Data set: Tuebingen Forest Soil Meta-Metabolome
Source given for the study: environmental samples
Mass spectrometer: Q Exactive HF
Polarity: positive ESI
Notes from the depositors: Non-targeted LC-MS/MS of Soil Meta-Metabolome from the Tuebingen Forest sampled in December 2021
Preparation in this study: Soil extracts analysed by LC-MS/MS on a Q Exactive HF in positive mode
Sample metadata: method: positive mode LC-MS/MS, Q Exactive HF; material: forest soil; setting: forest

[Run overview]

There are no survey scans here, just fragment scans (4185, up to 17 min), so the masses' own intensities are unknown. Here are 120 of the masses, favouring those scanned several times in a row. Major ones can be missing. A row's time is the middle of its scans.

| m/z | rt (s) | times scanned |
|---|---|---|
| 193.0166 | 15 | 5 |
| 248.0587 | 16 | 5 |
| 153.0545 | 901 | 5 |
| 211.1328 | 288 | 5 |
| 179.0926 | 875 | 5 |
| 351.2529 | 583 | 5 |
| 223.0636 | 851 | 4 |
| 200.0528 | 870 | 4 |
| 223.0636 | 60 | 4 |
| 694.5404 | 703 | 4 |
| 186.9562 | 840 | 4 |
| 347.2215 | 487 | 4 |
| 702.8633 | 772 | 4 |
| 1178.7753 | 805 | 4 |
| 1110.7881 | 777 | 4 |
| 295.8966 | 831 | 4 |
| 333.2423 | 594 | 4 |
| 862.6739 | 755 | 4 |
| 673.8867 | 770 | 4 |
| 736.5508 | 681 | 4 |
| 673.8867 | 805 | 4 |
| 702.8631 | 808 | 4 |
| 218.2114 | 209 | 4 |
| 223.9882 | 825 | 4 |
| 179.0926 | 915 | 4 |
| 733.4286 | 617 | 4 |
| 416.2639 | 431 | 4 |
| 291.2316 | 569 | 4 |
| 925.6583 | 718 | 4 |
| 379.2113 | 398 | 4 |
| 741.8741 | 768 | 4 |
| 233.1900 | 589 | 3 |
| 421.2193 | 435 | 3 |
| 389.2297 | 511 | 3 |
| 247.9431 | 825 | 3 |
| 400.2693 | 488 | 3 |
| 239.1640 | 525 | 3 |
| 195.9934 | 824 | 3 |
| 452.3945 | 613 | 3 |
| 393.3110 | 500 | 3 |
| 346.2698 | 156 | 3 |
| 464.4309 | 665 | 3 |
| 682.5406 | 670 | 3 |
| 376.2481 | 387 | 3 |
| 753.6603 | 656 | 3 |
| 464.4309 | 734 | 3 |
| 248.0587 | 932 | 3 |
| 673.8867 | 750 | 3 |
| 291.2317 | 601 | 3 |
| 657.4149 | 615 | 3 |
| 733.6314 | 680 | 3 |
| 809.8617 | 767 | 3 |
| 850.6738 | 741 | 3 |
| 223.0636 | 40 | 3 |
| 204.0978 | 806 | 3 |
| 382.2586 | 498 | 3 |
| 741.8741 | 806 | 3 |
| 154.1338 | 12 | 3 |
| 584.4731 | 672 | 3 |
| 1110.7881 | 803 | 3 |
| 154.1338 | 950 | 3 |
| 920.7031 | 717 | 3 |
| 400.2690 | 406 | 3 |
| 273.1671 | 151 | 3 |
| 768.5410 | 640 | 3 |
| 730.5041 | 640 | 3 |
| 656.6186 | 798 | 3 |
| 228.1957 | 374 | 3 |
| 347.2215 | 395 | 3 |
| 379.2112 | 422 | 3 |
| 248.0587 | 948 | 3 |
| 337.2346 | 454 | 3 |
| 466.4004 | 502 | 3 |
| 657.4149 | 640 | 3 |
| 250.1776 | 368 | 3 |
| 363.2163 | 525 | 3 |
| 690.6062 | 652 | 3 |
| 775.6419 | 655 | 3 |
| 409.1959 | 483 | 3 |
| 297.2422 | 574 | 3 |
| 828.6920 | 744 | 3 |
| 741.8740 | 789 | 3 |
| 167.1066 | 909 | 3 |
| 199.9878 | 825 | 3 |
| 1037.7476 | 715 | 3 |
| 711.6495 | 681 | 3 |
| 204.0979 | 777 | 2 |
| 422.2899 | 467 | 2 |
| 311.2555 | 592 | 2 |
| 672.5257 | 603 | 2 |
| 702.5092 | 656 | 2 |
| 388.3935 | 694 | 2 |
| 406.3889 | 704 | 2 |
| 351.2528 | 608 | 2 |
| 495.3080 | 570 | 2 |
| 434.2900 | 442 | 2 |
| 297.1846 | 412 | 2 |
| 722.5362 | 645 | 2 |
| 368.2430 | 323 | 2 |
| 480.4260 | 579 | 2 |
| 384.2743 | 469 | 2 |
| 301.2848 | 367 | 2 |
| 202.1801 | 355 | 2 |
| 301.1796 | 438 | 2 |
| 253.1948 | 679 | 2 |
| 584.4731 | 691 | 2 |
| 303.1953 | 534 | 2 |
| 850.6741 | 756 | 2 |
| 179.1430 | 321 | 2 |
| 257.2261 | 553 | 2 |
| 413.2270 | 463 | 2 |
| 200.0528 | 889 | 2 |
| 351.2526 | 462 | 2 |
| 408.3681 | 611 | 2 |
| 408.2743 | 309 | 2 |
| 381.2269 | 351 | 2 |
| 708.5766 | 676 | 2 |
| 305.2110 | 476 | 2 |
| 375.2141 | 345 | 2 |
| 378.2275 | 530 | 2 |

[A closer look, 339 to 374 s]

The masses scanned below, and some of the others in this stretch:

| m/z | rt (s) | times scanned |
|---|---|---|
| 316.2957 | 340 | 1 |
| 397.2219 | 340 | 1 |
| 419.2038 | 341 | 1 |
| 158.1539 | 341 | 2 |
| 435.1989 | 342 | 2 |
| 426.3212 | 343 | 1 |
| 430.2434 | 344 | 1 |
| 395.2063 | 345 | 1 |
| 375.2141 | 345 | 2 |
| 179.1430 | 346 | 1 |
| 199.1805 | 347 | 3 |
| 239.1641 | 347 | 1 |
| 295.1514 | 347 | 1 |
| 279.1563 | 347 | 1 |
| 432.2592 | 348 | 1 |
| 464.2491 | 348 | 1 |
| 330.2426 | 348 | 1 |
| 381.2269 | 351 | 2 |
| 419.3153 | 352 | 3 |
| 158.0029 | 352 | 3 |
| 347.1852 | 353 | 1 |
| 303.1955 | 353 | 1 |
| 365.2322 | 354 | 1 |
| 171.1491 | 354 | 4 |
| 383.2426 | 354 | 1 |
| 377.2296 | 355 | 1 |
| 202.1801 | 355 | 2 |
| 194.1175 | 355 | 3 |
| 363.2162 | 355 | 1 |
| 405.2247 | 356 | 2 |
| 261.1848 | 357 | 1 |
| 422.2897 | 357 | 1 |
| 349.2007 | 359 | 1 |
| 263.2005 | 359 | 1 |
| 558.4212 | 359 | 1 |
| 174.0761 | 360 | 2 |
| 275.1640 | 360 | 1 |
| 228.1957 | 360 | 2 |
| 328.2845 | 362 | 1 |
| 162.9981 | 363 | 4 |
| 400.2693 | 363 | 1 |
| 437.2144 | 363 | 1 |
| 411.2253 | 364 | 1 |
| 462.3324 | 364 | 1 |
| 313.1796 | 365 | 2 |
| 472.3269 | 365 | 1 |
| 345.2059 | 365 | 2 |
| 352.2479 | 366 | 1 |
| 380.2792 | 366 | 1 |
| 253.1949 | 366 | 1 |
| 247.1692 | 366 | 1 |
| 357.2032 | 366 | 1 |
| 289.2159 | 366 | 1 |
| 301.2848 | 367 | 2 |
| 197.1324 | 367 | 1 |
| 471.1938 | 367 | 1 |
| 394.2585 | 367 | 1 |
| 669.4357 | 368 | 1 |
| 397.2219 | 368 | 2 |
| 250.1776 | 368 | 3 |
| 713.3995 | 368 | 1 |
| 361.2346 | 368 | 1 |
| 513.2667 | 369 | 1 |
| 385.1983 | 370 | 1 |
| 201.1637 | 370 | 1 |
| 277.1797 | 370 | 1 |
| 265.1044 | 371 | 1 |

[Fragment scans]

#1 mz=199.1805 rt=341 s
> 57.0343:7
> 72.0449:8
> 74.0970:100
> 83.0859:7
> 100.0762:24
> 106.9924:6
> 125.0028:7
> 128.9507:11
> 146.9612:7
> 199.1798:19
Likely formula C11H22N2O ([M+H]+, ion C11H23N2O+). Confidence 0.96.
Ranked candidates for C11H22N2O [M+H]+:
0.45 3-cyclohexyl-1,1-diethylurea, CCN(CC)C(=O)NC1CCCCC1
0.55 something else
Peak formulas, by exact mass:
57.0343 = C3H5O+
72.0449 = C3H6NO+
74.0970 = C4H12N+
83.0859 = C6H11+
100.0762 = C5H10NO+ (C6H13N lost)
199.1798 = precursor

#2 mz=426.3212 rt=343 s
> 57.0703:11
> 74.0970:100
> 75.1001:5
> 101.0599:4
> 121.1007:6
The ion is C24H44NO5+. Confidence 0.99.
Peak formulas, by exact mass:
57.0703 = C4H9+
101.0599 = C5H9O2+

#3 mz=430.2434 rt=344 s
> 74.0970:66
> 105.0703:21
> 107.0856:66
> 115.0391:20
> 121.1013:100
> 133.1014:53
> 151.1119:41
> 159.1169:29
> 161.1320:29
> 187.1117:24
Ion formula probably C21H36NO8+. Confidence 0.78.
Peak formulas, by exact mass:
105.0703 = C8H9+
107.0856 = C8H11+
115.0391 = C5H7O3+
151.1119 = C10H15O+
159.1169 = C12H15+
161.1320 = C12H17+
187.1117 = C13H15O+

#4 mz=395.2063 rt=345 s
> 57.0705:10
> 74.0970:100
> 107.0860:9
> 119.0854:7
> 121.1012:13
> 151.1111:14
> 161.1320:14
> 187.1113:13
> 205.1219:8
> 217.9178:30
The ion is C21H31O7+. A better scan would help confirm this. Some main peaks are unassigned, so the spectrum may be mixed.

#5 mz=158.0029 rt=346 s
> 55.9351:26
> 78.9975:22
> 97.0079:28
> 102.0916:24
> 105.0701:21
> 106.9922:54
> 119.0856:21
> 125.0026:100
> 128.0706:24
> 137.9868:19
No annotation.

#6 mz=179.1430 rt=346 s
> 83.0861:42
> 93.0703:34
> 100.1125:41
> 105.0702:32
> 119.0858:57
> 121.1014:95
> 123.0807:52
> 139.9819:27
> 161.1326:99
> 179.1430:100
The ion is C12H19O+. Confidence 1.00.
Peak formulas, by exact mass:
83.0861 = C6H11+ (C6H8O lost)
93.0703 = C7H9+ (C5H10O lost)
105.0702 = C8H9+ (C4H10O lost)
119.0858 = C9H11+ (C3H8O lost)
123.0807 = C8H11O+ (C4H8 lost)
161.1326 = C12H17+ (H2O lost)
179.1430 = precursor

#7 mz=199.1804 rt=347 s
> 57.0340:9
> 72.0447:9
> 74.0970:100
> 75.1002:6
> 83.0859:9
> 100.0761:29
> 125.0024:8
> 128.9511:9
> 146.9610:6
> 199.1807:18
Likely formula C11H22N2O ([M+H]+, ion C11H23N2O+). Confidence 0.97. Class: Organic carbonic acids and derivatives.
Ranked candidates for C11H22N2O [M+H]+:
0.45 3-cyclohexyl-1,1-diethylurea, CCN(CC)C(=O)NC1CCCCC1
0.55 something else
Peak formulas, by exact mass:
57.0340 = C3H5O+
72.0447 = C3H6NO+
74.0970 = C4H12N+
83.0859 = C6H11+
100.0761 = C5H10NO+ (C6H13N lost)
199.1807 = precursor

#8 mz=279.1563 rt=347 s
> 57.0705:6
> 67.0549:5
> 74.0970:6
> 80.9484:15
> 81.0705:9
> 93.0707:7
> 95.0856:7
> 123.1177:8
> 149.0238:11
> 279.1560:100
Ion formula probably C14H24NaO4+. This spectrum alone may not be enough to confirm it. Confidence 0.73.
Peak formulas, by exact mass:
57.0705 = C4H9+
67.0549 = C5H7+
81.0705 = C6H9+
93.0707 = C7H9+
95.0856 = C7H11+
123.1177 = C9H15+
279.1560 = precursor

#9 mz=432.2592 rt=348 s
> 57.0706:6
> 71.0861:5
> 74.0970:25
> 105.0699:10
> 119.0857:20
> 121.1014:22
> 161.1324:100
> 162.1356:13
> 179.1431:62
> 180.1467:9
Ion formula probably C21H38NO8+. Confidence 0.51.
Peak formulas, by exact mass:
57.0706 = C4H9+
71.0861 = C5H11+
105.0699 = C8H9+
119.0857 = C9H11+
161.1324 = C12H17+
179.1431 = C12H19O+

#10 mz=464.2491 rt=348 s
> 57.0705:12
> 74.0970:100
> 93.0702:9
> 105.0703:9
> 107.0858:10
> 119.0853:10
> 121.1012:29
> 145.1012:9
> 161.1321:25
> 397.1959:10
Ion formula probably C21H38NO10+. Confidence 0.79.
Peak formulas, by exact mass:
57.0705 = C4H9+
93.0702 = C7H9+
105.0703 = C8H9+
107.0858 = C8H11+
119.0853 = C9H11+
145.1012 = C11H13+
161.1321 = C12H17+

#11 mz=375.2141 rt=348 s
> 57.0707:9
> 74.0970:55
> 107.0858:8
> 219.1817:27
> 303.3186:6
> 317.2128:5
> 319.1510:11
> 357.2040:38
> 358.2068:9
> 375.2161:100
Ion formula probably C20H32NaO5+.

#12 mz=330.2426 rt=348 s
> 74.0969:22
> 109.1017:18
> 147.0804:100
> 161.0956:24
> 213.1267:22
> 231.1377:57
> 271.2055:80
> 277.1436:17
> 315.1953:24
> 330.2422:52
Ion formula probably C21H32NO2+. Confidence 0.65.
Peak formulas, by exact mass:
74.0969 = C4H12N+
109.1017 = C8H13+
147.0804 = C10H11O+
161.0956 = C11H13O+
213.1267 = C15H17O+
231.1377 = C15H19O2+ (C6H13N lost)
271.2055 = C19H27O+ (C2H5NO lost)
330.2422 = precursor

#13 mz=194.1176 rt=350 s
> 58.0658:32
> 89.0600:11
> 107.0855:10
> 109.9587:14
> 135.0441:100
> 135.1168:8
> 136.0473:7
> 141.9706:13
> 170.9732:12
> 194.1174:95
The ion is C11H16NO2+. Confidence 0.96.
Peak formulas, by exact mass:
58.0658 = C3H8N+
107.0855 = C8H11+ (C3H5NO2 lost)
135.0441 = C8H7O2+ (C3H9N lost)
135.1168 = C10H15+ (CHNO2 lost)
194.1174 = precursor

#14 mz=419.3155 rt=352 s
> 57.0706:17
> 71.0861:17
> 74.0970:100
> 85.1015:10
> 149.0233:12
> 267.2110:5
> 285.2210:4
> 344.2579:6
Likely formula C26H42O4 ([M+H]+, ion C26H43O4+). Some main peaks are unassigned, so the spectrum may be mixed.

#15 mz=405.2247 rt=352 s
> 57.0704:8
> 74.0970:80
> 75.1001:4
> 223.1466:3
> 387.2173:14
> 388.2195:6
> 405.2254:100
Likely formula C21H34O6 ([M+Na]+, ion C21H34NaO6+).

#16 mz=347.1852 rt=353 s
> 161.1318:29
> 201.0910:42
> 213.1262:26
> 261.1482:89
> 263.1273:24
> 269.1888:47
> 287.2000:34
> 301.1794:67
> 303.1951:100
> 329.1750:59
Likely formula C20H26O5 ([M+H]+, ion C20H27O5+). Confidence 0.84.
Peak formulas, by exact mass:
161.1318 = C12H17+
201.0910 = C13H13O2+
261.1482 = C16H21O3+ (C4H6O2 lost)
263.1273 = C15H19O4+ (C5H8O lost)
301.1794 = C19H25O3+ (CH2O2 lost)
303.1951 = C19H27O3+ (CO2 lost)
329.1750 = C20H25O4+ (H2O lost)

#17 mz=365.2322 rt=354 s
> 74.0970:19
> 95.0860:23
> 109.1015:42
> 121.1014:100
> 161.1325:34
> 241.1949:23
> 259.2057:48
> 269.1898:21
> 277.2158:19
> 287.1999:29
Likely formula C21H32O5 ([M+H]+, ion C21H33O5+). Confidence 0.89.
Peak formulas, by exact mass:
95.0860 = C7H11+
109.1015 = C8H13+
161.1325 = C12H17+
241.1949 = C18H25+
259.2057 = C18H27O+
269.1898 = C19H25O+
277.2158 = C18H29O2+ (C3H4O3 lost)
287.1999 = C19H27O2+ (C2H6O3 lost)

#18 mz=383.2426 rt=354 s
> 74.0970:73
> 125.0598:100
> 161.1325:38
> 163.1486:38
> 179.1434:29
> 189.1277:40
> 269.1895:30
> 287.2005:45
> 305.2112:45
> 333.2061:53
Likely formula C21H34O6 ([M+H]+, ion C21H35O6+). Confidence 0.87.
Peak formulas, by exact mass:
125.0598 = C7H9O2+
161.1325 = C12H17+
163.1486 = C12H19+
179.1434 = C12H19O+
189.1277 = C13H17O+
269.1895 = C19H25O+
287.2005 = C19H27O2+
305.2112 = C19H29O3+ (C2H6O3 lost)
333.2061 = C20H29O4+

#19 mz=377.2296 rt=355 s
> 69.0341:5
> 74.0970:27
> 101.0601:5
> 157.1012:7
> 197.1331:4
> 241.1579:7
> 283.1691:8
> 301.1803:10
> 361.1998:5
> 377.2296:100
Ion formula probably C20H34NaO5+. A better scan would help confirm this.

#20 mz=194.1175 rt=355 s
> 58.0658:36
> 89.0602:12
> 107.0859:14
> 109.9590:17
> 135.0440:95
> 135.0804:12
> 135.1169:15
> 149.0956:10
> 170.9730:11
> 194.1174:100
The ion is C11H16NO2+. Confidence 0.99.
Peak formulas, by exact mass:
107.0859 = C8H11+ (C3H5NO2 lost)
135.0440 = C8H7O2+ (C3H9N lost)
135.0804 = C9H11O+ (C2H5NO lost)
135.1169 = C10H15+ (CHNO2 lost)
149.0956 = C10H13O+ (CH3NO lost)
194.1174 = precursor

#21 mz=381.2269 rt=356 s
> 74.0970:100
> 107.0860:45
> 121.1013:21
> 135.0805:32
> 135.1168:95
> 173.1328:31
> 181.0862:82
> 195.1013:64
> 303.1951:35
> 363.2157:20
Likely formula C21H32O6 ([M+H]+, ion C21H33O6+). Confidence 0.96.
Peak formulas, by exact mass:
107.0860 = C8H11+
135.0805 = C9H11O+
135.1168 = C10H15+
173.1328 = C13H17+
181.0862 = C10H13O3+
195.1013 = C11H15O3+
303.1951 = C19H27O3+ (C2H6O3 lost)

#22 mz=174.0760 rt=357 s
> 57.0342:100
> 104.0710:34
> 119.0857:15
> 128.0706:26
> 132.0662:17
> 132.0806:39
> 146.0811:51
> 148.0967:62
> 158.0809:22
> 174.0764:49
The ion is C7H12NO4+. Confidence 0.98.
Peak formulas, by exact mass:
57.0342 = C3H5O+
104.0710 = C4H10NO2+ (C3H2O2 lost)
128.0706 = C6H10NO2+ (CH2O2 lost)
132.0662 = C5H10NO3+ (C2H2O lost)
146.0811 = C6H12NO3+ (CO lost)
174.0764 = precursor

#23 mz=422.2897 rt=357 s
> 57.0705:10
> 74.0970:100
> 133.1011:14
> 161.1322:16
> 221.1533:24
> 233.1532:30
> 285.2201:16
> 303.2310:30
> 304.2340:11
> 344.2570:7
Ion formula probably C24H40NO5+. Confidence 0.77.
Peak formulas, by exact mass:
57.0705 = C4H9+
161.1322 = C12H17+
221.1533 = C14H21O2+
233.1532 = C15H21O2+

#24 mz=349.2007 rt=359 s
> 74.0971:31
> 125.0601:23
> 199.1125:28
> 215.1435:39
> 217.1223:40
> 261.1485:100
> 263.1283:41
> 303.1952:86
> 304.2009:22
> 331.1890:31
Likely formula C20H28O5 ([M+H]+, ion C20H29O5+). Confidence 0.86.
Peak formulas, by exact mass:
125.0601 = C7H9O2+
199.1125 = C14H15O+
215.1435 = C15H19O+
217.1223 = C14H17O2+
261.1485 = C16H21O3+ (C4H8O2 lost)
263.1283 = C15H19O4+ (C5H10O lost)
303.1952 = C19H27O3+ (CH2O2 lost)

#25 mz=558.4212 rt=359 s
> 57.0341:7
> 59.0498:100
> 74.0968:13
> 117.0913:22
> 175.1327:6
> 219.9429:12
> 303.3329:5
Likely PPG (9), CC(O)COC(C)COC(C)COC(C)COC(C)COC(C)COC(C)COC(C)COC(C)CO (C27H56O10, [M+NH4]+). Confidence 0.85.
Ranked candidates for C27H56O10 [M+NH4]+:
0.85 PPG (9), CC(O)COC(C)COC(C)COC(C)COC(C)COC(C)COC(C)COC(C)COC(C)CO
0.15 something else
Peak formulas, by exact mass:
57.0341 = C3H5O+
59.0498 = C3H7O+
117.0913 = C6H13O2+
175.1327 = C9H19O3+

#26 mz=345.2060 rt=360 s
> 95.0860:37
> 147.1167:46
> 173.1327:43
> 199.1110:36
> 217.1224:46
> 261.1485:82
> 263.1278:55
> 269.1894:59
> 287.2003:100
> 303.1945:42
Ion formula probably C21H29O4+. Confidence 0.84.
Peak formulas, by exact mass:
95.0860 = C7H11+
147.1167 = C11H15+
173.1327 = C13H17+
199.1110 = C14H15O+
217.1224 = C14H17O2+
261.1485 = C16H21O3+ (C5H8O lost)
263.1278 = C15H19O4+ (C6H10 lost)
269.1894 = C19H25O+ (C2H4O3 lost)
287.2003 = C19H27O2+ (C2H2O2 lost)

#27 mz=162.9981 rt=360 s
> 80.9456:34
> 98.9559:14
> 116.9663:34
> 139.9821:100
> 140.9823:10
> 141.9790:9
Reads as inorganic or metal-containing ion. Confidence 0.80.

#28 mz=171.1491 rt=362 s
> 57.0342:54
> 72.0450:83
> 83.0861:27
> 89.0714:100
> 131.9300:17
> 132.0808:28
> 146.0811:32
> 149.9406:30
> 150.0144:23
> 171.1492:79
Likely formula C9H18N2O ([M+H]+, ion C9H19N2O+). Confidence 0.72.
Peak formulas, by exact mass:
57.0342 = C3H5O+
72.0450 = C3H6NO+ (C6H13N lost)
83.0861 = C6H11+ (C3H8N2O lost)
89.0714 = C3H9N2O+ (C6H10 lost)
171.1492 = precursor

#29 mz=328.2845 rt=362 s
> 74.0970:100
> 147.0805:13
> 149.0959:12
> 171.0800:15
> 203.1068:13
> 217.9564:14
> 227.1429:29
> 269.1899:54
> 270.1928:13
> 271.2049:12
Ion formula probably C19H38NO3+.

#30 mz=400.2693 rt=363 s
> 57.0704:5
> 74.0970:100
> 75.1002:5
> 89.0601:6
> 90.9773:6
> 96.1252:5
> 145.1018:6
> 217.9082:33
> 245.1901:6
Ion formula probably C21H38NO6+. Confidence 0.74.
Peak formulas, by exact mass:
57.0704 = C4H9+
74.0970 = C4H12N+
145.1018 = C11H13+

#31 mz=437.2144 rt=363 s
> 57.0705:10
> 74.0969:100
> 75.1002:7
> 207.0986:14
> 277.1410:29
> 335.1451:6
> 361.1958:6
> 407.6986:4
Ion formula probably C21H34NaO8+. Another ion of the same compound would help confirm this. Some main peaks are unassigned, so the spectrum may be mixed.

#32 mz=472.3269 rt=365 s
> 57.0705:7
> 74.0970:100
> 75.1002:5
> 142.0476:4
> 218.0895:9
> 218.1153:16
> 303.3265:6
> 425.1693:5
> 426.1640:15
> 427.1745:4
Ion formula probably C25H46NO7+. Another ion of the same compound would help confirm this. Confidence 0.72.
Peak formulas, by exact mass:
57.0705 = C4H9+
74.0970 = C4H12N+

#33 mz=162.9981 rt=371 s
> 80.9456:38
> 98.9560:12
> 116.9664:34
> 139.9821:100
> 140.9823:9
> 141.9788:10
Reads as inorganic or metal-containing ion. Confidence 0.80.

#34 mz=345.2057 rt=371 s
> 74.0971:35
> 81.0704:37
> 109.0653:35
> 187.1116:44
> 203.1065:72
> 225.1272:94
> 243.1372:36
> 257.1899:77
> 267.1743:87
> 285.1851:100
Likely formula C21H28O4 ([M+H]+, ion C21H29O4+). Confidence 0.85.
Peak formulas, by exact mass:
81.0704 = C6H9+
109.0653 = C7H9O+
187.1116 = C13H15O+
203.1065 = C13H15O2+
225.1272 = C16H17O+
257.1899 = C18H25O+ (C3H4O3 lost)
267.1743 = C19H23O+ (C2H6O3 lost)
285.1851 = C19H25O2+ (C2H4O2 lost)

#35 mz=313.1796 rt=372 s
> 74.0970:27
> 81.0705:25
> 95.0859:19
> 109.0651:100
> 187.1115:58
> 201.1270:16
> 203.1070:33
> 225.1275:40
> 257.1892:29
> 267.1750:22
The ion is C20H25O3+. Confidence 1.00.
Peak formulas, by exact mass:
81.0705 = C6H9+
95.0859 = C7H11+
109.0651 = C7H9O+
187.1115 = C13H15O+
201.1270 = C14H17O+
203.1070 = C13H15O2+
225.1275 = C16H17O+ (C4H8O2 lost)
267.1750 = C19H23O+ (CH2O2 lost)

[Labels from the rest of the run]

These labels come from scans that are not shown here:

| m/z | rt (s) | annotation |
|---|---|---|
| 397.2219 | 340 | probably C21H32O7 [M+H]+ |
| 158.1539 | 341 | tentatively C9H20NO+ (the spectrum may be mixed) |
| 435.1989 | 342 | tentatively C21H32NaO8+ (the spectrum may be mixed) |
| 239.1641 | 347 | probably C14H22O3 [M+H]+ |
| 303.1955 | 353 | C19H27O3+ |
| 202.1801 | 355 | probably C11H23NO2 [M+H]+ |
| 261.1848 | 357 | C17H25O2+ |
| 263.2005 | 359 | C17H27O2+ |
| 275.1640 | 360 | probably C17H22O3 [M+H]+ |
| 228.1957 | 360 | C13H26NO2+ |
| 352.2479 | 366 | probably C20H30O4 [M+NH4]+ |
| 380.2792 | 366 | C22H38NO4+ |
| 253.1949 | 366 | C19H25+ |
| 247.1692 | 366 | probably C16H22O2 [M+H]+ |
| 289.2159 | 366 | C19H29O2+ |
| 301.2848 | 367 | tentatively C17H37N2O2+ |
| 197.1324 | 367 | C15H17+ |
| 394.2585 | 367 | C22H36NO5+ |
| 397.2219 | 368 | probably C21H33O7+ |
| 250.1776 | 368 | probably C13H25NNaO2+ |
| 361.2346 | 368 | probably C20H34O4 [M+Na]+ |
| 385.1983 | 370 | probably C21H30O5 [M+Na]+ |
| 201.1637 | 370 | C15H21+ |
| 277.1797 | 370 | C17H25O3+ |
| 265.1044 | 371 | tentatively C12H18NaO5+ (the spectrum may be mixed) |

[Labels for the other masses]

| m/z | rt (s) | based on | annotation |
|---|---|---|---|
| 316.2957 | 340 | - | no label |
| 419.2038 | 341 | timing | probably [M+Na]+ of the molecule that gives 397.2219 (C21H32O7) |
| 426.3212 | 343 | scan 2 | C24H44NO5+ |
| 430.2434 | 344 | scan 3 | tentatively C21H36NO8+ |
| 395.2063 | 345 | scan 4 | probably C21H31O7+ (the spectrum may be mixed) |
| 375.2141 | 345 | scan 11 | tentatively C20H32NaO5+ |
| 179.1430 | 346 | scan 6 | C12H19O+ |
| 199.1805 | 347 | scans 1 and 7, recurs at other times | probably C11H22N2O [M+H]+ (perhaps background, or a peak's tail) |
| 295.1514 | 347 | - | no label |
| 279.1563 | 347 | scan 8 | tentatively C14H24NaO4+ |
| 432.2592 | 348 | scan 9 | tentatively C21H38NO8+ |
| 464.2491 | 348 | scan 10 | tentatively C21H38NO10+ |
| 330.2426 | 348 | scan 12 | tentatively C21H32NO2+ |
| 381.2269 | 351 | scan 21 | probably C21H32O6 [M+H]+ |
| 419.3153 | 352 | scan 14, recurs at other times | probably C26H42O4 [M+H]+ (the spectrum may be mixed) (perhaps background, or a peak's tail) |
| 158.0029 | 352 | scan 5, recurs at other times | no label (perhaps background, or a peak's tail) |
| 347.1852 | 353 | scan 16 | probably C20H26O5 [M+H]+ |
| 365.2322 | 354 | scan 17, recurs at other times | probably C21H32O5 [M+H]+ (perhaps background, or a peak's tail) |
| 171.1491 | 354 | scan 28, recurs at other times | probably C9H18N2O [M+H]+ (perhaps background, or a peak's tail) |
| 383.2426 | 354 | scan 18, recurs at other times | probably C21H34O6 [M+H]+ (perhaps background, or a peak's tail) |
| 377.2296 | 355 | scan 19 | tentatively C20H34NaO5+ |
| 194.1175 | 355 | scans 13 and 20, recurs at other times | C11H16NO2+ (perhaps background, or a peak's tail) |
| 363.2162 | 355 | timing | probably [M+H-H2O]+ of the molecule that gives 381.2269 (C21H32O6) |
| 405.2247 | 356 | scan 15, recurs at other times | probably C21H34O6 [M+Na]+ (perhaps background, or a peak's tail) |
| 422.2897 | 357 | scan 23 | tentatively C24H40NO5+ |
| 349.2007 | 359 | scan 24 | probably C20H28O5 [M+H]+ |
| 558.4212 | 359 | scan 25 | likely PPG (9), C27H56O10 [M+NH4]+, usually a lab contaminant |
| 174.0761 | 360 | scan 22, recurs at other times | C7H12NO4+ (perhaps background, or a peak's tail) |
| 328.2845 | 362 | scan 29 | tentatively C19H38NO3+ |
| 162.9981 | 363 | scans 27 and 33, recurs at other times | probably an inorganic or metal-containing ion (perhaps background, or a peak's tail) |
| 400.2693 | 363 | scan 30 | tentatively C21H38NO6+ |
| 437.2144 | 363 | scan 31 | tentatively C21H34NaO8+ (the spectrum may be mixed) |
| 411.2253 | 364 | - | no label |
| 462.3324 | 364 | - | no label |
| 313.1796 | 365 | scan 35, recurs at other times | C20H25O3+ (perhaps background, or a peak's tail) |
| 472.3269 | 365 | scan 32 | tentatively C25H46NO7+ |
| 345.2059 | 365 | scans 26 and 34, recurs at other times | probably C21H28O4 [M+H]+ (perhaps background, or a peak's tail) |
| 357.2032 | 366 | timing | probably [M+Na]+ of the molecule that gives 352.2479 (C20H30O4) |
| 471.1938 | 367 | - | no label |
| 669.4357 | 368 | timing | probably [2M+H]+ of the molecule that gives 352.2479 (C20H30O4) |
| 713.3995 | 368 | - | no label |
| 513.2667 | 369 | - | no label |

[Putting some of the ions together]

- At 340 s, 2 masses probably come from one molecule, C21H32O7: 397.2219 [M+H]+ and 419.2038 [M+Na]+.
- At 351 s, 2 masses probably come from one molecule, C21H32O6: 381.2269 [M+H]+ and 363.2162 [M+H-H2O]+.
- At 366 s, 3 masses probably come from one molecule, C20H30O4: 352.2479 [M+NH4]+, 357.2032 [M+Na]+ and 669.4357 [2M+H]+.